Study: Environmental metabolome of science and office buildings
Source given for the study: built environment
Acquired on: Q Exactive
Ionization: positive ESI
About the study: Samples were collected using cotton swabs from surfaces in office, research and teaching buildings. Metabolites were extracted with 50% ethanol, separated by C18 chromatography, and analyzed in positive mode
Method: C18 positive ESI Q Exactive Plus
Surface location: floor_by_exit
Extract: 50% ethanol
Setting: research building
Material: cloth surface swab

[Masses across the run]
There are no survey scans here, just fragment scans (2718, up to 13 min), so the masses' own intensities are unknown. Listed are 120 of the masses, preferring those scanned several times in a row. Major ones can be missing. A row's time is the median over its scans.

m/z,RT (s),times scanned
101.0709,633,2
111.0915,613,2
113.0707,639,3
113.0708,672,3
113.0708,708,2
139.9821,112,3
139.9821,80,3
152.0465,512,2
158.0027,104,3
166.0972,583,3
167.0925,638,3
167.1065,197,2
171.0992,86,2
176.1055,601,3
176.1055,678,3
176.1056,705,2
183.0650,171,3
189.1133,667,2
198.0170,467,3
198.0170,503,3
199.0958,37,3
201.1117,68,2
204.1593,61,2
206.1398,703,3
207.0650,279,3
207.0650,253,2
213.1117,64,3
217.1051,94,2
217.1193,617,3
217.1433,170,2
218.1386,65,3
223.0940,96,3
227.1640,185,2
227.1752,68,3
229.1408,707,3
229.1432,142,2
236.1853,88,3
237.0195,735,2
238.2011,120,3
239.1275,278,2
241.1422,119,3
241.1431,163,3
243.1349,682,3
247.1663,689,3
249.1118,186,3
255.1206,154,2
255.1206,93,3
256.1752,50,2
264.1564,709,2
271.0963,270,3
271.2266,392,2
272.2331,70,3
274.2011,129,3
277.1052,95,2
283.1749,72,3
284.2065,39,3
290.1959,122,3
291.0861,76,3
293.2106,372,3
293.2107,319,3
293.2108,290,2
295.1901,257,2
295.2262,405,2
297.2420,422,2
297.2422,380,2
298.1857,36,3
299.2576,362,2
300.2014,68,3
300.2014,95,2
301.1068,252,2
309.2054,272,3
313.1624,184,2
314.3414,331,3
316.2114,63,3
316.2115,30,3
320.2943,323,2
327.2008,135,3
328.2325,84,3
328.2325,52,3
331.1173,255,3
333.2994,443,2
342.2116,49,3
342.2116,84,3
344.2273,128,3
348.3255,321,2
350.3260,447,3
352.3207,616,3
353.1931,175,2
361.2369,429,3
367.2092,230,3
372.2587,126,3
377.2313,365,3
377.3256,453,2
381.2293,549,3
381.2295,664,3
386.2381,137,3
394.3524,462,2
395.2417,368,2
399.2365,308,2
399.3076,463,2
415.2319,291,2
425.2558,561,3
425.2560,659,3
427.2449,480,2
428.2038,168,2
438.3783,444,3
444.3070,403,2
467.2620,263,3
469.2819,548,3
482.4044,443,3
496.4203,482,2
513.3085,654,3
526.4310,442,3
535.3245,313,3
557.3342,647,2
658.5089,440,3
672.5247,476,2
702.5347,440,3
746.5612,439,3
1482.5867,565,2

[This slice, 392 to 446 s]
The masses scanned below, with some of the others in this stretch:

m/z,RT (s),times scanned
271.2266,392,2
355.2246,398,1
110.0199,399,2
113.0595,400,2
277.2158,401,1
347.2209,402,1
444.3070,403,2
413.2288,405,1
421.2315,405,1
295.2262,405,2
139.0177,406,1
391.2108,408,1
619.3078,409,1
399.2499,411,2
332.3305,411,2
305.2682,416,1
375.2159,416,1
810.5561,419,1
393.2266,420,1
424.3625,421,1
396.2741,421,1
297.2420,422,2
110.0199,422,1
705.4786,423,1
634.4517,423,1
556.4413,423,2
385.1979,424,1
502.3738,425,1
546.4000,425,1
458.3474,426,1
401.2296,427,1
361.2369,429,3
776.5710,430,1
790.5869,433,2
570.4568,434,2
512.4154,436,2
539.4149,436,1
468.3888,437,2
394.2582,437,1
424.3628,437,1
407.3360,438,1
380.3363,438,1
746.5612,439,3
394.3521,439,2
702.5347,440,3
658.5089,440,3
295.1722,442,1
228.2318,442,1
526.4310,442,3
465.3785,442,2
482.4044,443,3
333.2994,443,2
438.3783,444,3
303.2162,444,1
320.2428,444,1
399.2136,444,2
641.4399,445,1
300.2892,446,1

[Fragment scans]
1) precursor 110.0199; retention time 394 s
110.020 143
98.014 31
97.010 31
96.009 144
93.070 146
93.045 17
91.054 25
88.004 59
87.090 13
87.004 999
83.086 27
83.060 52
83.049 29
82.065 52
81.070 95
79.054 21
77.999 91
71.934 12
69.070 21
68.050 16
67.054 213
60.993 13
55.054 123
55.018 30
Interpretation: No confident formula. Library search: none.

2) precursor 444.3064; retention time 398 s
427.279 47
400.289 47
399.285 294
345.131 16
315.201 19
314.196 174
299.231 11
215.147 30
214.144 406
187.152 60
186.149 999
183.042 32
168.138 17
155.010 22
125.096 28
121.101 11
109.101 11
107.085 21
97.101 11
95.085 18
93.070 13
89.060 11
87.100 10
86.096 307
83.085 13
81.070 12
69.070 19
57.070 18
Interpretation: Assigned product ions: 427.279 C22H39N2O6+, 399.285 C21H39N2O5+, 314.196 C16H28NO5+, 214.144 C11H20NO3+, 186.149 C10H20NO2+, 86.096 C5H12N+. C22H42N3O6+; most likely C22H38N2O6 as [M+NH4]+. No structure assigned. Class: Peptidomimetics.
Possible structures for C22H38N2O6 [M+NH4]+ (probability):
Angolide, CCC(C)C1N=C(O)C(C(C)C)OC(=O)C(C(C)CC)N=C(O)C(C(C)C)OC1=O, p=0.34
CC(C)C1OC(=O)C(C(C)C)N(C)C(=O)C(C(C)C)OC(=O)C(C(C)C)N(C)C1=O, p=0.12
not listed, p=0.54

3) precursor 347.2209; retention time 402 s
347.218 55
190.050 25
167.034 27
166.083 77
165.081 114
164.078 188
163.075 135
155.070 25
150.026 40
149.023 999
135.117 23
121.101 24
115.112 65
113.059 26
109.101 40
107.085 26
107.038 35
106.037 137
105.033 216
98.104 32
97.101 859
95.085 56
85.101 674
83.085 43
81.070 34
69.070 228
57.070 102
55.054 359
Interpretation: Fragments: 149.023 C8H5O3+, 97.101 C7H13+, 85.101 C6H13+, 55.054 C4H7+. C21H31O4+; most likely C21H30O4 as [M+H]+. No structure assigned.

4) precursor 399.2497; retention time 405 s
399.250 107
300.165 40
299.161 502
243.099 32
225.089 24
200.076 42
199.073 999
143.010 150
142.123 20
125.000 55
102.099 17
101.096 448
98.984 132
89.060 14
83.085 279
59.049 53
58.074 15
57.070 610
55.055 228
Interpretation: Assigned product ions: 299.161 C12H28O6P+, 199.073 C6H16O5P+, 101.096 C6H13O+, 83.085 C6H11+, 57.070 C4H9+, 55.055 C4H7+. [M+H]+ of C18H39O7P, probably Tri(butoxyethyl)phosphate, CCCCOCCOP(=O)(OCCOCCCC)OCCOCCCC.
Possible structures for C18H39O7P [M+H]+ (probability):
Tri(butoxyethyl)phosphate, CCCCOCCOP(=O)(OCCOCCCC)OCCOCCCC, p=0.80
not listed, p=0.20

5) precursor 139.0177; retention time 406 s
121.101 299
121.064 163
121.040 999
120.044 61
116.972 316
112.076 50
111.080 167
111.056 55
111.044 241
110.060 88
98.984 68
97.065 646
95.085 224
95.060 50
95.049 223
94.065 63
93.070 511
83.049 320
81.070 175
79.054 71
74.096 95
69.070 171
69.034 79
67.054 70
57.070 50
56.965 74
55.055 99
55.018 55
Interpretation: Low-mass fragments fit 55.055 C4H7+. No confident formula. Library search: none.

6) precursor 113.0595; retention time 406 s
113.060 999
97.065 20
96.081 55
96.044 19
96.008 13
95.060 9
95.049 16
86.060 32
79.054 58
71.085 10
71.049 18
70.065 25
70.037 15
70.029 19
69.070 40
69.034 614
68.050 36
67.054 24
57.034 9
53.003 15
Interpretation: Tentatively (Hydroxyethyl)methacrylate, C=C(C)C(=O)OCCO (C6H10O3, [M+H-H2O]+).
Possible structures for C6H10O3 [M+H-H2O]+ (probability):
(Hydroxyethyl)methacrylate, C=C(C)C(=O)OCCO, p=0.67
not listed, p=0.33

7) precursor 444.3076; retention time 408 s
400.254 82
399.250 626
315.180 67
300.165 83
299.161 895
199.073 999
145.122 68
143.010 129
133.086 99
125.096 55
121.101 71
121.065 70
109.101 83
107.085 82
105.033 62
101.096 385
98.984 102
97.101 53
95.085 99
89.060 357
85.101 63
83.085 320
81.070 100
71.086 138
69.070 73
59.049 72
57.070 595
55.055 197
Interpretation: Mass differences fit C2H7N to 399.250. Assigned product ions: 399.250 C18H40O7P+, 299.161 C12H28O6P+, 199.073 C6H16O5P+, 101.096 C6H13O+, 89.060 C4H9O2+, 57.070 C4H9+. C20H47NO7P+; most likely C20H43O7P as [M+NH4]+. No structure assigned.

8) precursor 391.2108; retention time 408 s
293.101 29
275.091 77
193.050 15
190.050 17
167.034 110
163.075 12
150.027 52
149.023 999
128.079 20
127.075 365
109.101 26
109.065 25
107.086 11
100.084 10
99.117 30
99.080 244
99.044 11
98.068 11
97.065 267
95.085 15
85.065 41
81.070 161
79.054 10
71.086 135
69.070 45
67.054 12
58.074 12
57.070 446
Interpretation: Assigned product ions: 149.023 C8H5O3+, 127.075 C7H11O2+, 97.065 C6H9O+, 57.070 C4H9+. C22H31O6+; most likely C22H30O6 as [M+H]+. No structure assigned.

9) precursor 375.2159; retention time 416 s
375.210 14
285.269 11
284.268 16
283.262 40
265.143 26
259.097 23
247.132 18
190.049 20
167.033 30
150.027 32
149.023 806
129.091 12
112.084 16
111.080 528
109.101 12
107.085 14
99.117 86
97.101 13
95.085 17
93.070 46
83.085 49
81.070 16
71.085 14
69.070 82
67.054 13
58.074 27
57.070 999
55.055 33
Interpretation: Assigned product ions: 149.023 C8H5O3+, 57.070 C4H9+. C22H31O5+; most likely C22H30O5 as [M+H]+. No structure assigned. Class: Benzene and substituted derivatives.

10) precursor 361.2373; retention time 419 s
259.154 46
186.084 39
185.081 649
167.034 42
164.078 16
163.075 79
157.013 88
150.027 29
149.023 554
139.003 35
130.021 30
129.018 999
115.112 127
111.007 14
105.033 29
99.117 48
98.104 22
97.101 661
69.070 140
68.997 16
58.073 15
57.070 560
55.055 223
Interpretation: Peaks explained: 129.018 C5H5O4+, 97.101 C7H13+. C22H33O4+; most likely C22H32O4 as [M+H]+. No structure assigned.

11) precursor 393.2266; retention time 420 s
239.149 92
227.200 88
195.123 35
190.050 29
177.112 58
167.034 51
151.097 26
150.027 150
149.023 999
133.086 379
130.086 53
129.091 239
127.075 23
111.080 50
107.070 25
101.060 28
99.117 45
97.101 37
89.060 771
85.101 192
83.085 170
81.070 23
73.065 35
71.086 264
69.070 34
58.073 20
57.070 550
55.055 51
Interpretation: Peaks explained: 149.023 C8H5O3+, 129.091 C7H13O2+, 71.086 C5H11+, 57.070 C4H9+. C22H33O6+; most likely C22H32O6 as [M+H]+. No structure assigned.

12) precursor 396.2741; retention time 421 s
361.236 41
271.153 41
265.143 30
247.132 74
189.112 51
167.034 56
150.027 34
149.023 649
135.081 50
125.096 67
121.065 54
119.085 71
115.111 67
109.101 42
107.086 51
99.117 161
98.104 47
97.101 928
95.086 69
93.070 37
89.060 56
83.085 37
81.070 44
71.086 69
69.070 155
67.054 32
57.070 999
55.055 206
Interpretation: Assigned ions: 149.023 C8H5O3+, 99.117 C7H15+, 97.101 C7H13+, 69.070 C5H9+, 57.070 C4H9+, 55.055 C4H7+. C22H38NO5+; most likely C22H34O5 as [M+NH4]+. No structure assigned.

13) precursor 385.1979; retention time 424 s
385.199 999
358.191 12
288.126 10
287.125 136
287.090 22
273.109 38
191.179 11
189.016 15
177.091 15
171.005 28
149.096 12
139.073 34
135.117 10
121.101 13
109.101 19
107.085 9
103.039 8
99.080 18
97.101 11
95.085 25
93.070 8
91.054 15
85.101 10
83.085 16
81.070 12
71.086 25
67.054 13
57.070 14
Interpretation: C21H30NaO5+; most likely C21H30O5 as [M+Na]+. No structure assigned.

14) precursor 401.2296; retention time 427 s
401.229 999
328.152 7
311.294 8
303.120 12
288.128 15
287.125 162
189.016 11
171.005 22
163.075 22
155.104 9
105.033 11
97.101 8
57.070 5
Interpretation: Assigned ions: 303.120 C15H20NaO5+, 287.125 C15H20NaO4+, 189.016 C8H6NaO4+, 163.075 C10H11O2+, 155.104 C7H16NaO2+, 105.033 C7H5O+. Ion formula probably C22H34NaO5+.

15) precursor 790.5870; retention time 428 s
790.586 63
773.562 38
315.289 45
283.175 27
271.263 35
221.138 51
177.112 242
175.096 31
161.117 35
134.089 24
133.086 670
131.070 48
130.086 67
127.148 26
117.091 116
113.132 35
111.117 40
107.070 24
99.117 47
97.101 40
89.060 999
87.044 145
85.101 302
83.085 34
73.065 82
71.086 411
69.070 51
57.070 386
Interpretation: Fragment formulas: 133.086 C6H13O3+, 89.060 C4H9O2+, 71.086 C5H11+, 57.070 C4H9+. C39H84NO14+; most likely C39H80O14 as [M+NH4]+. No structure assigned.
Possible structures for C39H80O14 [M+NH4]+ (probability):
CCCCCCCCCCCCCOCCOCCOCCOCCOCCOCCOCCOCCOCCOCCOCCOCCOCCO, p=0.26
CC(C)CCCCCCCCCCOCCOCCOCCOCCOCCOCCOCCOCCOCCOCCOCCOCCOCCO, p=0.05
not listed, p=0.69

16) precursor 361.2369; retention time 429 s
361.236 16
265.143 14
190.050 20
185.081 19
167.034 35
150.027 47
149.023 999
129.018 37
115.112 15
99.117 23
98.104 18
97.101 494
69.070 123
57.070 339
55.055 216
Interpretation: Peaks explained: 149.023 C8H5O3+, 97.101 C7H13+, 57.070 C4H9+. The ion is C22H33O4+.

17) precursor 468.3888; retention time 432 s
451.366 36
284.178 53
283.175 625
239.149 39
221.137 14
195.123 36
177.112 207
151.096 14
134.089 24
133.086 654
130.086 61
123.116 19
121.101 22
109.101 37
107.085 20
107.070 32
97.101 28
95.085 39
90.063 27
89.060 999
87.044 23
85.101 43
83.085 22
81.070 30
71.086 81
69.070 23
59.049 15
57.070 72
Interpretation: C24H54NO7+; most likely C24H50O7 as [M+NH4]+. No structure assigned. Class: Organooxygen compounds.
Possible structures for C24H50O7 [M+NH4]+ (probability):
Hexaethylene glycol monododecyl ether, CCCCCCCCCCCCOCCOCCOCCOCCOCCOCCO, p=0.38
CCCCCCCCCCC(C)OCCOCCOCCOCCOCCOCCO (in silico), p=0.05
not listed, p=0.57

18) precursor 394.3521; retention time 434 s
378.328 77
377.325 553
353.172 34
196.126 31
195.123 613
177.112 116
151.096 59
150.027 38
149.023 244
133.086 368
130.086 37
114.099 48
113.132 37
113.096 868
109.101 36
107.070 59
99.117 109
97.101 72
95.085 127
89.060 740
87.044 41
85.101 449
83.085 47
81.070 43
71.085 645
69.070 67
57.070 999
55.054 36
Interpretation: Mass differences fit NH3 to 377.325. Assigned product ions: 113.096 C7H13O+, 57.070 C4H9+. [M+NH4]+ of C21H44O5; a weak lead is 2-[2-[2-(2-tridecoxyethoxy)ethoxy]ethoxy]ethanol, CCCCCCCCCCCCCOCCOCCOCCOCCO or something close to it.
Possible structures for C21H44O5 [M+NH4]+ (probability):
2-[2-[2-(2-tridecoxyethoxy)ethoxy]ethoxy]ethanol, CCCCCCCCCCCCCOCCOCCOCCOCCO, p=0.23
2-[2-[2-[2-(11-methyldodecoxy)ethoxy]ethoxy]ethoxy]ethanol, CC(C)CCCCCCCCCCOCCOCCOCCOCCO, p=0.06
not listed, p=0.71

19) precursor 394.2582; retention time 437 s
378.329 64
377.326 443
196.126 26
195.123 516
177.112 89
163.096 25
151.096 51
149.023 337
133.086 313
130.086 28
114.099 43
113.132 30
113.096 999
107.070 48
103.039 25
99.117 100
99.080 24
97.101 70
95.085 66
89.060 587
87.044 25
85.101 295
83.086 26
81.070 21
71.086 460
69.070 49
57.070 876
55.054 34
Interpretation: Fragments: 195.123 C8H19O5+, 113.096 C7H13O+, 57.070 C4H9+. C22H36NO5+; most likely C22H32O5 as [M+NH4]+. No structure assigned.

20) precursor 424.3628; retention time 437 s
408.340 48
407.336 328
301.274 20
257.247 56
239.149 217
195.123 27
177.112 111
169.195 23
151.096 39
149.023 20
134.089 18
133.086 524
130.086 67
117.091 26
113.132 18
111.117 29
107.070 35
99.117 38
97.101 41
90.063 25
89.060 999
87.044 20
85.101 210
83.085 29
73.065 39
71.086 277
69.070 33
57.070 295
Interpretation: Mass differences fit NH3 to 407.336. Peaks explained: 407.336 C22H47O6+, 239.149 C10H23O6+, 71.086 C5H11+, 57.070 C4H9+. [M+NH4]+ of C22H46O6; probably Laureth-5, CCCCCCCCCCCCOCCOCCOCCOCCOCCO or a near isomer.

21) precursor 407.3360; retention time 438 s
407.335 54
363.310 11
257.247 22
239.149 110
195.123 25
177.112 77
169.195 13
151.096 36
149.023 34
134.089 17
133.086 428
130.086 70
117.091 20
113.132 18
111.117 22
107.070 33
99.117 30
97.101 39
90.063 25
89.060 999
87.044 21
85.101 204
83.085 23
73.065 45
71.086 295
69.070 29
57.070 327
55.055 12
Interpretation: Elutes with scan 20, and the two masses fit one molecule, C22H46O6, as [M+NH4]+ there and [M+H]+ here. Laureth-5, C22H46O6, [M+H]+, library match (level 2). SMILES CCCCCCCCCCCCOCCOCCOCCOCCOCCO Chain, branch and double-bond positions are not determined.

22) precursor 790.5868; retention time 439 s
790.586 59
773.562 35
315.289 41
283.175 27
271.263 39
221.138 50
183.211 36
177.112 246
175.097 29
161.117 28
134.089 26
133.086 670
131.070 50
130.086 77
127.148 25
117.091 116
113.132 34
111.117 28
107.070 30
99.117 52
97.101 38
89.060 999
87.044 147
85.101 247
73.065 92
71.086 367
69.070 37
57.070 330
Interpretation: Assigned product ions: 133.086 C6H13O3+, 89.060 C4H9O2+, 71.086 C5H11+. C39H84NO14+; most likely C39H80O14 as [M+NH4]+. No structure assigned. Class: Organooxygen compounds.
Possible structures for C39H80O14 [M+NH4]+ (probability):
CCCCCCCCCCCCCOCCOCCOCCOCCOCCOCCOCCOCCOCCOCCOCCOCCOCCO, p=0.26
CC(C)CCCCCCCCCCOCCOCCOCCOCCOCCOCCOCCOCCOCCOCCOCCOCCOCCO, p=0.05
not listed, p=0.69

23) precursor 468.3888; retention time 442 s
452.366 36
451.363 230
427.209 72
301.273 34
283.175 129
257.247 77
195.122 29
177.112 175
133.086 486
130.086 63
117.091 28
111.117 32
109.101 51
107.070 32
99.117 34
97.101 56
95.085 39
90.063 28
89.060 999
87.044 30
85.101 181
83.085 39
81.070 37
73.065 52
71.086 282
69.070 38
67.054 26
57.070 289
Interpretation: Mass differences fit NH3 to 451.363. Peaks explained: 451.363 C24H51O7+, 85.101 C6H13+, 71.086 C5H11+, 57.070 C4H9+. [M+NH4]+ of C24H50O7; a weak lead is Hexaethylene glycol monododecyl ether, CCCCCCCCCCCCOCCOCCOCCOCCOCCOCCO or something close to it.

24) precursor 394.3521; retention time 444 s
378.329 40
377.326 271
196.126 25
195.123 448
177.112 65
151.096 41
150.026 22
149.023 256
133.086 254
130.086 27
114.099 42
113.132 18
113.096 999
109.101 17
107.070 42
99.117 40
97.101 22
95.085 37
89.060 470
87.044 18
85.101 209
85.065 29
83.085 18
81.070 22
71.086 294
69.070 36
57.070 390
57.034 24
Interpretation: Mass differences fit NH3 to 377.326. Assigned ions: 377.326 C21H45O5+, 195.123 C8H19O5+, 113.096 C7H13O+, 85.101 C6H13+, 71.086 C5H11+, 57.070 C4H9+. [M+NH4]+ of C21H44O5; a weak lead is 2-[2-[2-(2-tridecoxyethoxy)ethoxy]ethoxy]ethanol, CCCCCCCCCCCCCOCCOCCOCCOCCO or something close to it.
Possible structures for C21H44O5 [M+NH4]+ (probability):
2-[2-[2-(2-tridecoxyethoxy)ethoxy]ethoxy]ethanol, CCCCCCCCCCCCCOCCOCCOCCOCCO, p=0.23
2-[2-[2-[2-(11-methyldodecoxy)ethoxy]ethoxy]ethoxy]ethanol, CC(C)CCCCCCCCCCOCCOCCOCCOCCO, p=0.06
not listed, p=0.71

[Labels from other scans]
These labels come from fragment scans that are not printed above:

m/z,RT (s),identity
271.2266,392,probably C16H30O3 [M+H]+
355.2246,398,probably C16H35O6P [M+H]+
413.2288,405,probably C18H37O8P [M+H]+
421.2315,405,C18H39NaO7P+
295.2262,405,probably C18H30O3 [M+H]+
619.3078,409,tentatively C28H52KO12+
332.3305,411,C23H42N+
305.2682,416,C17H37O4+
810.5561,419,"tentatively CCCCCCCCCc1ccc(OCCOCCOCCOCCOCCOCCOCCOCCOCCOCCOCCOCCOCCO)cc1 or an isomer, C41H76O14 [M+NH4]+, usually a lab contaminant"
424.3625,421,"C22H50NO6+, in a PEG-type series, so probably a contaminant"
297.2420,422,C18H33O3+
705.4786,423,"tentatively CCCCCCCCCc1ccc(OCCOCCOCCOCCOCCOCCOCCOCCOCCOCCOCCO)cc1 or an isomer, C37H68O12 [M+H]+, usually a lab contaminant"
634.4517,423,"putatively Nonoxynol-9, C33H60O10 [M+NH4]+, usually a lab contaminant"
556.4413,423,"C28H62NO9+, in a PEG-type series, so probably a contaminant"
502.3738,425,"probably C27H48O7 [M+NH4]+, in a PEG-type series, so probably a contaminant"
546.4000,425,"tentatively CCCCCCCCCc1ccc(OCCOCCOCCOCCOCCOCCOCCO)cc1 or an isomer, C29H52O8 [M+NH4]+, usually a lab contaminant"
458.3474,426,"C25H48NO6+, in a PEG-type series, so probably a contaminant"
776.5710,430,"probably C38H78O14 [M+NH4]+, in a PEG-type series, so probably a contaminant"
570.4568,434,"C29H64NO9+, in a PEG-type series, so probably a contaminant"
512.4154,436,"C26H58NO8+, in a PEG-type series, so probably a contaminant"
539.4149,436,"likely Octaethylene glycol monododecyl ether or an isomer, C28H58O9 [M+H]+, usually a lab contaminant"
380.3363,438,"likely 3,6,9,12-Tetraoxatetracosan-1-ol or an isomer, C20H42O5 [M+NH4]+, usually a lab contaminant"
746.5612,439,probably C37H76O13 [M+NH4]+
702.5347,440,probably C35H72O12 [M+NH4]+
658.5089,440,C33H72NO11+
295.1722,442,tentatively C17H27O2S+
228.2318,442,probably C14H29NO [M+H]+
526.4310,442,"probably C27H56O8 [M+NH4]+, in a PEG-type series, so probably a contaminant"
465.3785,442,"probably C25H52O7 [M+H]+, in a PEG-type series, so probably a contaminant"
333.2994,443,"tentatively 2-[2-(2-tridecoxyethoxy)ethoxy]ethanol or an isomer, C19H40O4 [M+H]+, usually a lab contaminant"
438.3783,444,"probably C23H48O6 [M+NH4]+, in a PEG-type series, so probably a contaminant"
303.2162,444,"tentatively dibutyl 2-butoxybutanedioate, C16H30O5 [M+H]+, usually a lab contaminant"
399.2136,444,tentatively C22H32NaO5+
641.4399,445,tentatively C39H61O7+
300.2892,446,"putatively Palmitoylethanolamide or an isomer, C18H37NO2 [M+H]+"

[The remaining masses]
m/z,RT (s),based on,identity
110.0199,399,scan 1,not assigned
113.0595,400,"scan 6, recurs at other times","tentatively (Hydroxyethyl)methacrylate, C6H10O3 [M+H-H2O]+, usually a lab contaminant (perhaps background, or a peak's tail)"
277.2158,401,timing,probably [M+H-H2O]+ of the molecule that gives 295.2262 (C18H30O3)
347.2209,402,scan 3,probably C21H30O4 [M+H]+
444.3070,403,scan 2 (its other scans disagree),probably C22H38N2O6 [M+NH4]+
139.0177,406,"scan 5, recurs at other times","not assigned (perhaps background, or a peak's tail)"
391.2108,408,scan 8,probably C22H30O6 [M+H]+
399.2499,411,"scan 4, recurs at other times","likely Tri(butoxyethyl)phosphate, C18H39O7P [M+H]+, usually a lab contaminant (perhaps background, or a peak's tail)"
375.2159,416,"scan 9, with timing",probably [M+H-H2O]+ of the molecule that gives 393.2266 (C22H32O6)
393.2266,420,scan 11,probably C22H32O6 [M+H]+
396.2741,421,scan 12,probably C22H34O5 [M+NH4]+
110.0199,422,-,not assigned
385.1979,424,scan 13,probably C21H30O5 [M+Na]+
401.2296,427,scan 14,tentatively C22H34NaO5+
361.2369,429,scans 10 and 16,probably C22H32O4 [M+H]+
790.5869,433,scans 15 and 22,probably C39H80O14 [M+NH4]+
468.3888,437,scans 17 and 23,"tentatively Hexaethylene glycol monododecyl ether or an isomer, C24H50O7 [M+NH4]+, usually a lab contaminant"
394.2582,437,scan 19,probably C22H32O5 [M+NH4]+
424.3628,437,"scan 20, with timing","probably [M+NH4]+ of the molecule that gives 407.3360 (putatively Laureth-5 or an isomer), usually a lab contaminant"
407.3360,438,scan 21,"putatively Laureth-5 or an isomer, C22H46O6 [M+H]+, usually a lab contaminant"
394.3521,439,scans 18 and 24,"tentatively 2-[2-[2-(2-tridecoxyethoxy)ethoxy]ethoxy]ethanol or an isomer, C21H44O5 [M+NH4]+, usually a lab contaminant"
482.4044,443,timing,"probably [M+NH4]+ of the molecule that gives 465.3785 (C25H52O7), in a PEG-type series, so probably a contaminant"
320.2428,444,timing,"probably [M+NH4]+ of the molecule that gives 303.2162 (tentatively dibutyl 2-butoxybutanedioate), usually a lab contaminant"

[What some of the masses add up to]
- At 405 s, 2 masses probably come from one molecule, C18H30O3: 295.2262 [M+H]+ and 277.2158 [M+H-H2O]+.
- At 420 s, 2 masses probably come from one molecule, C22H32O6: 393.2266 [M+H]+ and 375.2159 [M+H-H2O]+.
- At 438 s, 2 masses probably come from one molecule, putatively Laureth-5 or an isomer (C22H46O6), usually a lab contaminant: 407.3360 [M+H]+ and 424.3628 [M+NH4]+.
- At 442 s, 2 masses probably come from one molecule, C25H52O7, in a PEG-type series, so probably a contaminant: 465.3785 [M+H]+ and 482.4044 [M+NH4]+.
- At 444 s, 2 masses probably come from one molecule, tentatively dibutyl 2-butoxybutanedioate (C16H30O5), usually a lab contaminant: 303.2162 [M+H]+ and 320.2428 [M+NH4]+.